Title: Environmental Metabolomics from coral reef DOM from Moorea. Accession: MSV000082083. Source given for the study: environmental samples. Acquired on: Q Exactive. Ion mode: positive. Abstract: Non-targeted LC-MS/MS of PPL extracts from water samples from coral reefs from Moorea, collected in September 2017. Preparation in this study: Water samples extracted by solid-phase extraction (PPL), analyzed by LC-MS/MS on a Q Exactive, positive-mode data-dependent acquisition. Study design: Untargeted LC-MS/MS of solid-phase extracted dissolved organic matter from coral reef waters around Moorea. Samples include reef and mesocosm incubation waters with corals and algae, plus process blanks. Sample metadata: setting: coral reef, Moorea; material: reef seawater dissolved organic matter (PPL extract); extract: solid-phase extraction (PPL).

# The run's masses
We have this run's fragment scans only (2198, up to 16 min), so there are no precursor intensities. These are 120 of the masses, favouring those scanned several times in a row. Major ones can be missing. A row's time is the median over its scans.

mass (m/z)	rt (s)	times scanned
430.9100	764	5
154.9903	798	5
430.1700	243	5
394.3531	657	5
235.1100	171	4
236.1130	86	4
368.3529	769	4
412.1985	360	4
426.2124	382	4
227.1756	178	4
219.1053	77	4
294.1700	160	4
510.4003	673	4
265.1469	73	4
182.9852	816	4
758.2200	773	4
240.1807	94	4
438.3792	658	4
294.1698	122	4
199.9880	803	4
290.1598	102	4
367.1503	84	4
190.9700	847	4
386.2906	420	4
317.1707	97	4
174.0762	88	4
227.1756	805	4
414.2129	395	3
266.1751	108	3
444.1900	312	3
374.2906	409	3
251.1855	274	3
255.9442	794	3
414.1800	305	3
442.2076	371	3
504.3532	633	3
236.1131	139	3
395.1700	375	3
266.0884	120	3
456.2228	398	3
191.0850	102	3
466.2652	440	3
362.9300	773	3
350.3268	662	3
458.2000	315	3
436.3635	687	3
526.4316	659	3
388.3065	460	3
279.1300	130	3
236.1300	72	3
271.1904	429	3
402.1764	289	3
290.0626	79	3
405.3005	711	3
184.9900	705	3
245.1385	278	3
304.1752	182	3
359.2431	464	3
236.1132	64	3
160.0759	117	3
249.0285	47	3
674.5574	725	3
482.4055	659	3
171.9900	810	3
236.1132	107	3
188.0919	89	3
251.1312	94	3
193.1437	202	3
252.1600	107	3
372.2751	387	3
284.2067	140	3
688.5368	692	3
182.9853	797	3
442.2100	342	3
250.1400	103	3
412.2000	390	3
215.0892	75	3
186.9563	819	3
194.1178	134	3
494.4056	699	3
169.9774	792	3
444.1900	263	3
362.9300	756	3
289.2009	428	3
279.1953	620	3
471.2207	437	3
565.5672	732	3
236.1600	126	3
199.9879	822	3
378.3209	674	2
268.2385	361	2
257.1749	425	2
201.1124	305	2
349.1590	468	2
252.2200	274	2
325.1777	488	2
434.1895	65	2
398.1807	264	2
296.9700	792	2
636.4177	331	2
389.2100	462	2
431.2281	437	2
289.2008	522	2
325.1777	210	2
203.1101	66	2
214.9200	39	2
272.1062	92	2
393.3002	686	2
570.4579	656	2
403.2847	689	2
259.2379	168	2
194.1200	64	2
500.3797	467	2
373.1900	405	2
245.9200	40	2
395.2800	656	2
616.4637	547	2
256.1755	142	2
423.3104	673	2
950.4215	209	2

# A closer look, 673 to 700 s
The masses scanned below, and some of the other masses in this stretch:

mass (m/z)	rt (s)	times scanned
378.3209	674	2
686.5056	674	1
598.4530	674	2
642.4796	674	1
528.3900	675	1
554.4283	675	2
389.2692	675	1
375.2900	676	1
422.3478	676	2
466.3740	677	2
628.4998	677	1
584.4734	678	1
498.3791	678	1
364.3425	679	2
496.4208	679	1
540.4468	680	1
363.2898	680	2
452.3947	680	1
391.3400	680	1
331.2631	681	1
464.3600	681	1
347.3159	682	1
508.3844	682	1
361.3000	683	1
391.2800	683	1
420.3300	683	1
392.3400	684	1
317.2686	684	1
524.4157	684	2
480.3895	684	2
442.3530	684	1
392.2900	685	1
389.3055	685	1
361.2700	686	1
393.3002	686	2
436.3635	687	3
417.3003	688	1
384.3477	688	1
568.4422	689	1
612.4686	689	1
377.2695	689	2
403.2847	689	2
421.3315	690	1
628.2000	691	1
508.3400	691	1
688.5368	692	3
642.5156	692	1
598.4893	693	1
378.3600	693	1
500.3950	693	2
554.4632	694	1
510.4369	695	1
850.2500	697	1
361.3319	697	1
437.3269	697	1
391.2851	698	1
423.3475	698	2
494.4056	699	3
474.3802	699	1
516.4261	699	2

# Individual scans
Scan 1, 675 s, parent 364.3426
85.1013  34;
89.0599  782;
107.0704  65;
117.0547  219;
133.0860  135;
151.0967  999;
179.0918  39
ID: Tentatively 2-[2-(2-tetradecoxyethoxy)ethoxy]ethanol, CCCCCCCCCCCCCCOCCOCCOCCO or a related isomer (C20H42O4, [M+NH4]+). Estimated probability 0.59. Class: Organooxygen compounds.
Assigned peaks:
- 107.0704: C4H11O3+
- 117.0547: C5H9O3+
- 151.0967: C6H15O4+

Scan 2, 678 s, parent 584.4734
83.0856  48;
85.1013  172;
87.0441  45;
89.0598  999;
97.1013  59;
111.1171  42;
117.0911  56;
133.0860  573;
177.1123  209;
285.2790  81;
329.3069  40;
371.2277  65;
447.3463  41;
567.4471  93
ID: Tentatively CCCCCCCCCCCCCCOCCOCCOCCOCCOCCOCCOCCOCCO or a related isomer (C30H62O9, [M+NH4]+). Estimated probability 0.65.
Assigned peaks:
- 83.0856: C6H11+
- 85.1013: C6H13+
- 87.0441: C4H7O2+
- 89.0598: C4H9O2+
- 97.1013: C7H13+
- 111.1171: C8H15+
- 117.0911: C6H13O2+
- 133.0860: C6H13O3+
- 177.1123: C8H17O4+
- 285.2790: C18H37O2+
- 371.2277: C16H35O9+
- 567.4471: C30H63O9+ (NH3 lost)

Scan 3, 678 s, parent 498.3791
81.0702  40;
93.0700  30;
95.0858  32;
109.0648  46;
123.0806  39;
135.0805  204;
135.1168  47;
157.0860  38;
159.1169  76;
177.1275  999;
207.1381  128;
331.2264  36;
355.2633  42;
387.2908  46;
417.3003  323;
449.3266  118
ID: Ion C28H52NO6+, likely [M+NH4]+ of C28H48O6; structure open. Estimated probability 0.89.
Assigned peaks:
- 81.0702: C6H9+
- 109.0648: C7H9O+
- 135.0805: C9H11O+
- 135.1168: C10H15+
- 159.1169: C12H15+
- 177.1275: C12H17O+
- 207.1381: C13H19O2+
- 387.2908: C25H39O3+
- 417.3003: C26H41O4+
- 449.3266: C27H45O5+

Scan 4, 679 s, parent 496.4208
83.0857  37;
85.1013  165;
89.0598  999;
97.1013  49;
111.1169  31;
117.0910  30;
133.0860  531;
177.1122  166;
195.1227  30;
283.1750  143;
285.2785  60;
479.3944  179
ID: Tentatively 3,6,9,12,15,18-Hexaoxadotriacontan-1-ol, CCCCCCCCCCCCCCOCCOCCOCCOCCOCCOCCO or a related isomer (C26H54O7, [M+NH4]+). Estimated probability 0.59.
Assigned peaks:
- 85.1013: C6H13+
- 97.1013: C7H13+
- 283.1750: C12H27O7+
- 479.3944: C26H55O7+ (NH3 lost)

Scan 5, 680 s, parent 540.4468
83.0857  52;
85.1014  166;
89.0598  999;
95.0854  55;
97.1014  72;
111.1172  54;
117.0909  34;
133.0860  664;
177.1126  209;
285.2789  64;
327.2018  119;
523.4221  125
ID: Tentatively CCCCCCCCCCCCCCOCCOCCOCCOCCOCCOCCOCCO or a related isomer (C28H58O8, [M+NH4]+). Estimated probability 0.52. Class: Organooxygen compounds.
Assigned peaks:
- 83.0857: C6H11+
- 85.1014: C6H13+
- 95.0854: C7H11+
- 97.1014: C7H13+
- 111.1172: C8H15+
- 285.2789: C18H37O2+
- 327.2018: C14H31O8+
- 523.4221: C28H59O8+ (NH3 lost)

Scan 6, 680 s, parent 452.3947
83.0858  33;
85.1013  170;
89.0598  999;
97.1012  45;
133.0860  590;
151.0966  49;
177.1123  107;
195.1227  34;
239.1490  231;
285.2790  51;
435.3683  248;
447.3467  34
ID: Tentatively CCCCCCCCCCCCCCOCCOCCOCCOCCOCCO or a related isomer (C24H50O6, [M+NH4]+). Estimated probability 0.54.
Assigned peaks:
- 85.1013: C6H13+
- 97.1012: C7H13+
- 151.0966: C6H15O4+
- 239.1490: C10H23O6+
- 435.3683: C24H51O6+ (NH3 lost)

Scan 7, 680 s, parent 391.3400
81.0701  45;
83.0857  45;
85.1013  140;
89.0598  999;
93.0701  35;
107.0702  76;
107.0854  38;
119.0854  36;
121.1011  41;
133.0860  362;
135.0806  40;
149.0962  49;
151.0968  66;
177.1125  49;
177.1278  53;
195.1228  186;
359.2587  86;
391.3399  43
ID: Tentatively 2-[2-[2-(2-tetradecoxyethoxy)ethoxy]ethoxy]ethanol, CCCCCCCCCCCCCCOCCOCCOCCOCCO or a related isomer (C22H46O5, [M+H]+). Estimated probability 0.50. Class: Organooxygen compounds.
Chance of each structure for C22H46O5 [M+H]+:
- 2-[2-[2-(2-tetradecoxyethoxy)ethoxy]ethoxy]ethanol, CCCCCCCCCCCCCCOCCOCCOCCOCCO 37%
- not listed 63%
Assigned peaks:
- 81.0701: C6H9+
- 83.0857: C6H11+
- 85.1013: C6H13+
- 107.0702: C4H11O3+
- 121.1011: C9H13+
- 135.0806: C9H11O+
- 149.0962: C10H13O+
- 151.0968: C6H15O4+
- 177.1278: C12H17O+
- 195.1228: C8H19O5+ (C14H28 lost)
- 391.3399: C22H47O5+ precursor

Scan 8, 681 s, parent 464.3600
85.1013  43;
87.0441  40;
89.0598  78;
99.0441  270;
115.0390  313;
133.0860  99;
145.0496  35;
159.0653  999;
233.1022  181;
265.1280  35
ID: Ion C24H50NO7+, likely [M+NH4]+ of C24H46O7; structure open. Estimated probability 0.77.
Assigned peaks:
- 85.1013: C6H13+
- 87.0441: C4H7O2+
- 99.0441: C5H7O2+
- 115.0390: C5H7O3+
- 159.0653: C7H11O4+
- 233.1022: C10H17O6+

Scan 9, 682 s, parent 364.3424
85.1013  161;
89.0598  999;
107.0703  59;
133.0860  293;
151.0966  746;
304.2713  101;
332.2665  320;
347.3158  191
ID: Tentatively 2-[2-(2-tetradecoxyethoxy)ethoxy]ethanol, CCCCCCCCCCCCCCOCCOCCOCCO or a related isomer (C20H42O4, [M+NH4]+). Estimated probability 0.60. Class: Organooxygen compounds.
Assigned peaks:
- 85.1013: C6H13+
- 107.0703: C4H11O3+
- 151.0966: C6H15O4+
- 347.3158: C20H43O4+ (NH3 lost)

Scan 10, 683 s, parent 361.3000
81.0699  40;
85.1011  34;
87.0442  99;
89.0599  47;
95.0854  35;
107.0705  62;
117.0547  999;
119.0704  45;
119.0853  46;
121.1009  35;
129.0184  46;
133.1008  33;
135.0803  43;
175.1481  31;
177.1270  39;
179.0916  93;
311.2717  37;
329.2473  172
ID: Fragments with one fitting formula: 117.0547 C5H9O3+, 107.0705 C4H11O3+, 87.0442 C4H7O2+. Formula: undetermined. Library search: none.

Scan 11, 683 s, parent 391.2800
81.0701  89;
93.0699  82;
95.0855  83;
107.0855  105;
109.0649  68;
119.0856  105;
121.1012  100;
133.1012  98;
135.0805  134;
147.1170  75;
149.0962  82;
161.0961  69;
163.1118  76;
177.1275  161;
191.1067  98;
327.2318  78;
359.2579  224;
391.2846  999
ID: Comes out with scan 1, and together they fit one molecule, C20H42O4, as [M+NH4]+ there and [M+2Na-H]+ here. Without that clue: Fragments with one fitting formula: 163.1118 C11H15O+, 149.0962 C10H13O+, 147.1170 C11H15+, 135.0805 C9H11O+, 133.1012 C10H13+, 121.1012 C9H13+, 119.0856 C9H11+, 109.0649 C7H9O+, 107.0855 C8H11+, 95.0855 C7H11+, 93.0699 C7H9+, 81.0701 C6H9+. Formula: undetermined. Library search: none.

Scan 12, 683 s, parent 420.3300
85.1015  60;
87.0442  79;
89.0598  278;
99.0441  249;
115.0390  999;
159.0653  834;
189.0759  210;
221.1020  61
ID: Fragments with one fitting formula: 159.0653 C7H11O4+, 115.0390 C5H7O3+, 99.0441 C5H7O2+, 89.0598 C4H9O2+, 87.0442 C4H7O2+, 85.1015 C6H13+. Often a marker: 89.0598 (polyethylene glycol unit); isomers are possible. Formula: undetermined. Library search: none.

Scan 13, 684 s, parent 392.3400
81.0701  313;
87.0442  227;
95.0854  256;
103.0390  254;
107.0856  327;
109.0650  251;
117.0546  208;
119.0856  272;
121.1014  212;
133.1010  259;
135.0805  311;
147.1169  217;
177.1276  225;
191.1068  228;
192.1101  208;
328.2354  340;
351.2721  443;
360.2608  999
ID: Fragments with one fitting formula: 147.1169 C11H15+, 135.0805 C9H11O+, 133.1010 C10H13+, 121.1014 C9H13+, 119.0856 C9H11+, 117.0546 C5H9O3+, 109.0650 C7H9O+, 107.0856 C8H11+, 103.0390 C4H7O3+, 95.0854 C7H11+, 87.0442 C4H7O2+, 81.0701 C6H9+. Formula: undetermined. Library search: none.

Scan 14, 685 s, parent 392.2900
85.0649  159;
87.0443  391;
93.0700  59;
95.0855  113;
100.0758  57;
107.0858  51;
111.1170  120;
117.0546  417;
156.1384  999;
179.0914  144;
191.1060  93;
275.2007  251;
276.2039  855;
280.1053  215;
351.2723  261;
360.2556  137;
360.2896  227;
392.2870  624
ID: Fragments with one fitting formula: 156.1384 C9H18NO+, 117.0546 C5H9O3+, 111.1170 C8H15+, 107.0858 C8H11+, 100.0758 C5H10NO+, 95.0855 C7H11+, 93.0700 C7H9+, 87.0443 C4H7O2+, 85.0649 C5H9O+. Formula: undetermined. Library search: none.

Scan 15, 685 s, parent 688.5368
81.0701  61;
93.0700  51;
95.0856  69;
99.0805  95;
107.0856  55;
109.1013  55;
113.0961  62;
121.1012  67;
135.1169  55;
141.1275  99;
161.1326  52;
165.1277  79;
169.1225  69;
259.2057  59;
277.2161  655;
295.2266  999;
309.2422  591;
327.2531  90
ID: Tentative formulas, best first: C38H74NO9+, score 0.82. The first would be C38H73NO9 as [M+H]+. Under C38H74NO9+: assigned ions: 327.2531 C19H35O4+, 309.2422 C19H33O3+, 295.2266 C18H31O3+, 277.2161 C18H29O2+, 259.2057 C18H27O+, 169.1225 C10H17O2+, 165.1277 C11H17O+, 161.1326 C12H17+, 141.1275 C9H17O+, 135.1169 C10H15+, 121.1012 C9H13+, 113.0961 C7H13O+, 109.1013 C8H13+, 107.0856 C8H11+, 99.0805 C6H11O+, 95.0856 C7H11+, 93.0700 C7H9+, 81.0701 C6H9+. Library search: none.

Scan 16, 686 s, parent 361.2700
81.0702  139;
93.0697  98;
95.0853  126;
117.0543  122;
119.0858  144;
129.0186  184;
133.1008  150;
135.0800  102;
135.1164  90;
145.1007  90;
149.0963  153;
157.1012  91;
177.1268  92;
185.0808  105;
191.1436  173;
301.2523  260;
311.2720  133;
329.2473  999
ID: Fragments with one fitting formula: 157.1012 C12H13+, 149.0963 C10H13O+, 135.1164 C10H15+, 133.1008 C10H13+, 129.0186 C5H5O4+, 119.0858 C9H11+, 117.0543 C5H9O3+, 95.0853 C7H11+, 93.0697 C7H9+, 81.0702 C6H9+. Formula: undetermined. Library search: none.

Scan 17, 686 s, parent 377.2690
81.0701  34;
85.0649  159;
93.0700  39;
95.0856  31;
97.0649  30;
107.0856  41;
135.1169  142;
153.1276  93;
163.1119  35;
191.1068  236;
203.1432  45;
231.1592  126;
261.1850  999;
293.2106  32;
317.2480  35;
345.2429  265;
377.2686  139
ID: Ion formula C23H37O4+; adduct and structure open. Estimated probability 0.99.
Assigned peaks:
- 85.0649: C5H9O+
- 107.0856: C8H11+
- 135.1169: C10H15+
- 153.1276: C10H17O+
- 191.1068: C12H15O2+ (C11H22O2 lost)
- 203.1432: C14H19O+ (C9H18O3 lost)
- 231.1592: C12H23O4+ (C11H14 lost)
- 261.1850: C17H25O2+ (C6H12O2 lost)
- 345.2429: C22H33O3+ (CH4O lost)
- 377.2686: C23H37O4+ precursor

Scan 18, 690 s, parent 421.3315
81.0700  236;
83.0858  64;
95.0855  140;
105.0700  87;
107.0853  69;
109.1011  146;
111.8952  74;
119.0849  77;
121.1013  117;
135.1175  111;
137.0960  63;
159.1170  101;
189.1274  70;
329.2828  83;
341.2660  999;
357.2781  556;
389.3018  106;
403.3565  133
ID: Ion C26H45O4+, likely [M+H]+ of C26H44O4; structure open. Estimated probability 0.81.
Assigned peaks:
- 81.0700: C6H9+
- 83.0858: C6H11+
- 95.0855: C7H11+
- 105.0700: C8H9+
- 107.0853: C8H11+
- 109.1011: C8H13+
- 119.0849: C9H11+
- 121.1013: C9H13+
- 135.1175: C10H15+
- 137.0960: C9H13O+
- 159.1170: C12H15+
- 189.1274: C13H17O+
- 357.2781: C24H37O2+

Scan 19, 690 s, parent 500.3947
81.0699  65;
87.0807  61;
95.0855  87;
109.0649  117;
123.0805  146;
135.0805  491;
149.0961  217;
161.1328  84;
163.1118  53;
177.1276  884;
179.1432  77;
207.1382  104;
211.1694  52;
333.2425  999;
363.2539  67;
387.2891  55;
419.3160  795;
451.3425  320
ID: Ion C28H54NO6+, likely [M+NH4]+ of C28H50O6; structure open. Estimated probability 0.90.
Assigned peaks:
- 81.0699: C6H9+
- 87.0807: C5H11O+
- 95.0855: C7H11+
- 109.0649: C7H9O+
- 123.0805: C8H11O+
- 135.0805: C9H11O+
- 149.0961: C10H13O+
- 161.1328: C12H17+
- 163.1118: C11H15O+
- 177.1276: C12H17O+
- 179.1432: C12H19O+
- 207.1382: C13H19O2+
- 211.1694: C13H23O2+
- 387.2891: C25H39O3+
- 419.3160: C26H43O4+
- 451.3425: C27H47O5+

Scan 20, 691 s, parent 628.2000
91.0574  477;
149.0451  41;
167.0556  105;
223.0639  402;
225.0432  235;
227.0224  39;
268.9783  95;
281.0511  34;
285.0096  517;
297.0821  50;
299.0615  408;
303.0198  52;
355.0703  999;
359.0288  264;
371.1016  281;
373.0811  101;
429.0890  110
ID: Reads as siloxane background ion. Estimated probability 0.95.

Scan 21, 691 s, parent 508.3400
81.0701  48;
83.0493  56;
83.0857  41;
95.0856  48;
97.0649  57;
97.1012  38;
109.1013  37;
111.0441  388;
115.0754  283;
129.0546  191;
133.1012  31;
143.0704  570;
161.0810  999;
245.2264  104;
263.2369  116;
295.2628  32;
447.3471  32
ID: Tentative formulas, best first: C25H51NO7P+, score 0.65. Under C25H51NO7P+: fragments: 263.2369 C18H31O+, 245.2264 C18H29+, 161.0810 C7H13O4+, 143.0704 C7H11O3+, 129.0546 C6H9O3+, 115.0754 C6H11O2+, 111.0441 C6H7O2+, 97.0649 C6H9O+, 95.0856 C7H11+, 83.0857 C6H11+, 83.0493 C5H7O+, 81.0701 C6H9+. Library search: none.

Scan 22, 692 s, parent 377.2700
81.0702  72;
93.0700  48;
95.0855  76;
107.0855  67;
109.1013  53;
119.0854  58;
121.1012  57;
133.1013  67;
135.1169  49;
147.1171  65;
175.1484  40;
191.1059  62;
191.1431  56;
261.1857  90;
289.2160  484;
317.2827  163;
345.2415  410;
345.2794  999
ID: Ion formula C23H37O4+; adduct and structure open. This scan alone may not settle the call.

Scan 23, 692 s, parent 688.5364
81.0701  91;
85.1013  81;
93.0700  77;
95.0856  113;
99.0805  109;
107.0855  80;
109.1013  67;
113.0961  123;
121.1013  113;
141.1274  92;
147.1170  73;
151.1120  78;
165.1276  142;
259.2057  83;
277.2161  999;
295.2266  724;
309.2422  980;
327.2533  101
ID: Tentative formulas, best first: C38H74NO9+, score 0.82. The first would be C38H73NO9 as [M+H]+. Under C38H74NO9+: fragment formulas: 327.2533 C19H35O4+, 309.2422 C19H33O3+, 295.2266 C18H31O3+, 277.2161 C18H29O2+, 259.2057 C18H27O+, 165.1276 C11H17O+, 151.1120 C10H15O+, 147.1170 C11H15+, 141.1274 C9H17O+, 121.1013 C9H13+, 113.0961 C7H13O+, 109.1013 C8H13+, 107.0855 C8H11+, 99.0805 C6H11O+, 95.0856 C7H11+, 93.0700 C7H9+, 85.1013 C6H13+, 81.0701 C6H9+. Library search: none.

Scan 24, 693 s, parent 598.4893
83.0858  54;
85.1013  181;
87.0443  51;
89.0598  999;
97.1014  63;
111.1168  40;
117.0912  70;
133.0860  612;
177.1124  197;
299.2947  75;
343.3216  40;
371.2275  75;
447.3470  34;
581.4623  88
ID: Tentatively CCCCCCCCCCCCCCCOCCOCCOCCOCCOCCOCCOCCOCCO or a related isomer (C31H64O9, [M+NH4]+). Estimated probability 0.68. Class: Organooxygen compounds.
Assigned peaks:
- 83.0858: C6H11+
- 85.1013: C6H13+
- 87.0443: C4H7O2+
- 97.1014: C7H13+
- 111.1168: C8H15+
- 117.0912: C6H13O2+
- 299.2947: C19H39O2+
- 371.2275: C16H35O9+
- 581.4623: C31H65O9+ (NH3 lost)

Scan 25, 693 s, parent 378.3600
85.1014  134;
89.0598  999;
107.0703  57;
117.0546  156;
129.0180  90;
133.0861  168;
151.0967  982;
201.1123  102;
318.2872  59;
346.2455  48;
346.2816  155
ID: Tentatively 2-[2-(2-pentadecoxyethoxy)ethoxy]ethanol, CCCCCCCCCCCCCCCOCCOCCOCCO or a related isomer (C21H44O4, [M+NH4]+). Estimated probability 0.62.
Assigned peaks:
- 85.1014: C6H13+
- 107.0703: C4H11O3+
- 117.0546: C5H9O3+
- 151.0967: C6H15O4+

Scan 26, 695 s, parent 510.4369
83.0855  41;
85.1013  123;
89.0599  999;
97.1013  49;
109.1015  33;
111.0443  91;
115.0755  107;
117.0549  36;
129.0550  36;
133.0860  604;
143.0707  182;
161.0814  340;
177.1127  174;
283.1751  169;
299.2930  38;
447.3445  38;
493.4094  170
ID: Tentatively CCCCCCCCCCCCCCCOCCOCCOCCOCCOCCOCCO or a related isomer (C27H56O7, [M+NH4]+). Estimated probability 0.51.
Chance of each structure for C27H56O7 [M+NH4]+:
- CCCCCCCCCCCCCCCOCCOCCOCCOCCOCCOCCO 27%
- not listed 73%
Assigned peaks:
- 83.0855: C6H11+
- 85.1013: C6H13+
- 97.1013: C7H13+
- 111.0443: C6H7O2+
- 115.0755: C6H11O2+
- 143.0707: C7H11O3+
- 161.0814: C7H13O4+
- 283.1751: C12H27O7+
- 493.4094: C27H57O7+ (NH3 lost)

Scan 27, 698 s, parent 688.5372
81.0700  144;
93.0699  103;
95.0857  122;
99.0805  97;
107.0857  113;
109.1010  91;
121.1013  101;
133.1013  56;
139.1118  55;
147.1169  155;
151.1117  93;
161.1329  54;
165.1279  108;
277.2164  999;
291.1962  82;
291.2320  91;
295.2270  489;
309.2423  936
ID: Tentative formulas, best first: C38H74NO9+, score 0.78. The first would be C38H73NO9 as [M+H]+. Under C38H74NO9+: assigned ions: 309.2423 C19H33O3+, 295.2270 C18H31O3+, 291.2320 C19H31O2+, 291.1962 C18H27O3+, 277.2164 C18H29O2+, 165.1279 C11H17O+, 161.1329 C12H17+, 151.1117 C10H15O+, 147.1169 C11H15+, 139.1118 C9H15O+, 133.1013 C10H13+, 121.1013 C9H13+, 109.1010 C8H13+, 107.0857 C8H11+, 99.0805 C6H11O+, 95.0857 C7H11+, 93.0699 C7H9+, 81.0700 C6H9+. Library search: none.

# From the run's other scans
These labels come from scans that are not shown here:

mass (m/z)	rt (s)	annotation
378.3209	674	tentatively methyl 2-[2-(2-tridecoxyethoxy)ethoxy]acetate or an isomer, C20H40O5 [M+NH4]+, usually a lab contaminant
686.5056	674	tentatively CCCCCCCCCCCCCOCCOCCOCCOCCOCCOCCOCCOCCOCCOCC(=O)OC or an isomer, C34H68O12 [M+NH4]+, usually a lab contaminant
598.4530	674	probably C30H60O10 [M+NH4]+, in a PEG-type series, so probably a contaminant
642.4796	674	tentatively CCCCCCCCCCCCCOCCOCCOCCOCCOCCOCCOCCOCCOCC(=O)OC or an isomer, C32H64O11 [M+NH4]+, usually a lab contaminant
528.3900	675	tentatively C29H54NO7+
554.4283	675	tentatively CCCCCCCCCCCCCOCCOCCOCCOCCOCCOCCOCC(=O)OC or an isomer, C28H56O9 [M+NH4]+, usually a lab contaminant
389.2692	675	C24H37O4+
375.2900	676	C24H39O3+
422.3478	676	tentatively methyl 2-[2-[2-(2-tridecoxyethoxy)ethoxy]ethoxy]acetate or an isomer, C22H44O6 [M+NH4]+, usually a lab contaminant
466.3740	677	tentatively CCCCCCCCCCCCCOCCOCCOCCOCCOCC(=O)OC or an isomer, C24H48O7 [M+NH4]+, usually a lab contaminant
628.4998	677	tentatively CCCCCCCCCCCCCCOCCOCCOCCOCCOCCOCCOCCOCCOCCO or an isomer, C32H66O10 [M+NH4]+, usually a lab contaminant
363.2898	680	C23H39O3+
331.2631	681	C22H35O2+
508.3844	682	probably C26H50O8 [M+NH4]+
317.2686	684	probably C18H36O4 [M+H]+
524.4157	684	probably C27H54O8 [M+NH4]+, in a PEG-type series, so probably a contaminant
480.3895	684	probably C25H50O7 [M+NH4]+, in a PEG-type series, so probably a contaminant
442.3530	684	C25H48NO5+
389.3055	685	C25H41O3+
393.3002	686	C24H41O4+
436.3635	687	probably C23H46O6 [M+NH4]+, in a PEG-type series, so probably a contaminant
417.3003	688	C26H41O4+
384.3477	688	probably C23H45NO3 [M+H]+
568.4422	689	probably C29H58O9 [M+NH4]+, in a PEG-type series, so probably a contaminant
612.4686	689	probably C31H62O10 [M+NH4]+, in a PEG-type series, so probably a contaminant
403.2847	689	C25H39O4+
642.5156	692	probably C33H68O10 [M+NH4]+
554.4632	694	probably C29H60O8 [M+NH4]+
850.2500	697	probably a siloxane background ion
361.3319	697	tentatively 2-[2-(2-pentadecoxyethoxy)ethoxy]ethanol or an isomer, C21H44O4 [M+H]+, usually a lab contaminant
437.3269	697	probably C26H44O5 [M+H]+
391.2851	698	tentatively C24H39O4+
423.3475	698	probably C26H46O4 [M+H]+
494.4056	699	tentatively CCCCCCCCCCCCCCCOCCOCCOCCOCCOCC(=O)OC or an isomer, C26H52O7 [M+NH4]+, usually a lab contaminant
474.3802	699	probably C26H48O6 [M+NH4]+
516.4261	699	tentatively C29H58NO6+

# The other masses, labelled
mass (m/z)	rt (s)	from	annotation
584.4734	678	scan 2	tentatively CCCCCCCCCCCCCCOCCOCCOCCOCCOCCOCCOCCOCCO or an isomer, C30H62O9 [M+NH4]+, usually a lab contaminant
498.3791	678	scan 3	probably C28H48O6 [M+NH4]+
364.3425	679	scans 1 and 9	tentatively 2-[2-(2-tetradecoxyethoxy)ethoxy]ethanol or an isomer, C20H42O4 [M+NH4]+, usually a lab contaminant
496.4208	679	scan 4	tentatively 3,6,9,12,15,18-Hexaoxadotriacontan-1-ol or an isomer, C26H54O7 [M+NH4]+, usually a lab contaminant
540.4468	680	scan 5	tentatively CCCCCCCCCCCCCCOCCOCCOCCOCCOCCOCCOCCO or an isomer, C28H58O8 [M+NH4]+, usually a lab contaminant
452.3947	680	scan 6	tentatively CCCCCCCCCCCCCCOCCOCCOCCOCCOCCO or an isomer, C24H50O6 [M+NH4]+, usually a lab contaminant
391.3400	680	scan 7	tentatively 2-[2-[2-(2-tetradecoxyethoxy)ethoxy]ethoxy]ethanol or an isomer, C22H46O5 [M+H]+, usually a lab contaminant
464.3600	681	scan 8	probably C24H46O7 [M+NH4]+
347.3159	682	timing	probably [M+H]+ of the molecule that gives 364.3425 (tentatively 2-[2-(2-tetradecoxyethoxy)ethoxy]ethanol or an isomer), usually a lab contaminant
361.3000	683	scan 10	no label
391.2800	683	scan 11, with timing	probably [M+2Na-H]+ of the molecule that gives 364.3425 (tentatively 2-[2-(2-tetradecoxyethoxy)ethoxy]ethanol or an isomer), usually a lab contaminant
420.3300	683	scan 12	no label
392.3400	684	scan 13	no label
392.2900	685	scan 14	no label
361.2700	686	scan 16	no label
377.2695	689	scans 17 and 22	C23H37O4+
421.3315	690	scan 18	probably C26H44O4 [M+H]+
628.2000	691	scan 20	probably a siloxane background ion
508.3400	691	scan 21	no label
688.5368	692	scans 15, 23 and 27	no label
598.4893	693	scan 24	tentatively CCCCCCCCCCCCCCCOCCOCCOCCOCCOCCOCCOCCOCCO or an isomer, C31H64O9 [M+NH4]+, usually a lab contaminant
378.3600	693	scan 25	tentatively 2-[2-(2-pentadecoxyethoxy)ethoxy]ethanol or an isomer, C21H44O4 [M+NH4]+, usually a lab contaminant
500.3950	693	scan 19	probably C28H50O6 [M+NH4]+
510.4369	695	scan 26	tentatively CCCCCCCCCCCCCCCOCCOCCOCCOCCOCCOCCO or an isomer, C27H56O7 [M+NH4]+, usually a lab contaminant

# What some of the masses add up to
- At 679 s, 3 masses probably come from one molecule, tentatively 2-[2-(2-tetradecoxyethoxy)ethoxy]ethanol or an isomer (C20H42O4), usually a lab contaminant: 364.3425 [M+NH4]+, 347.3159 [M+H]+ and 391.2800 [M+2Na-H]+.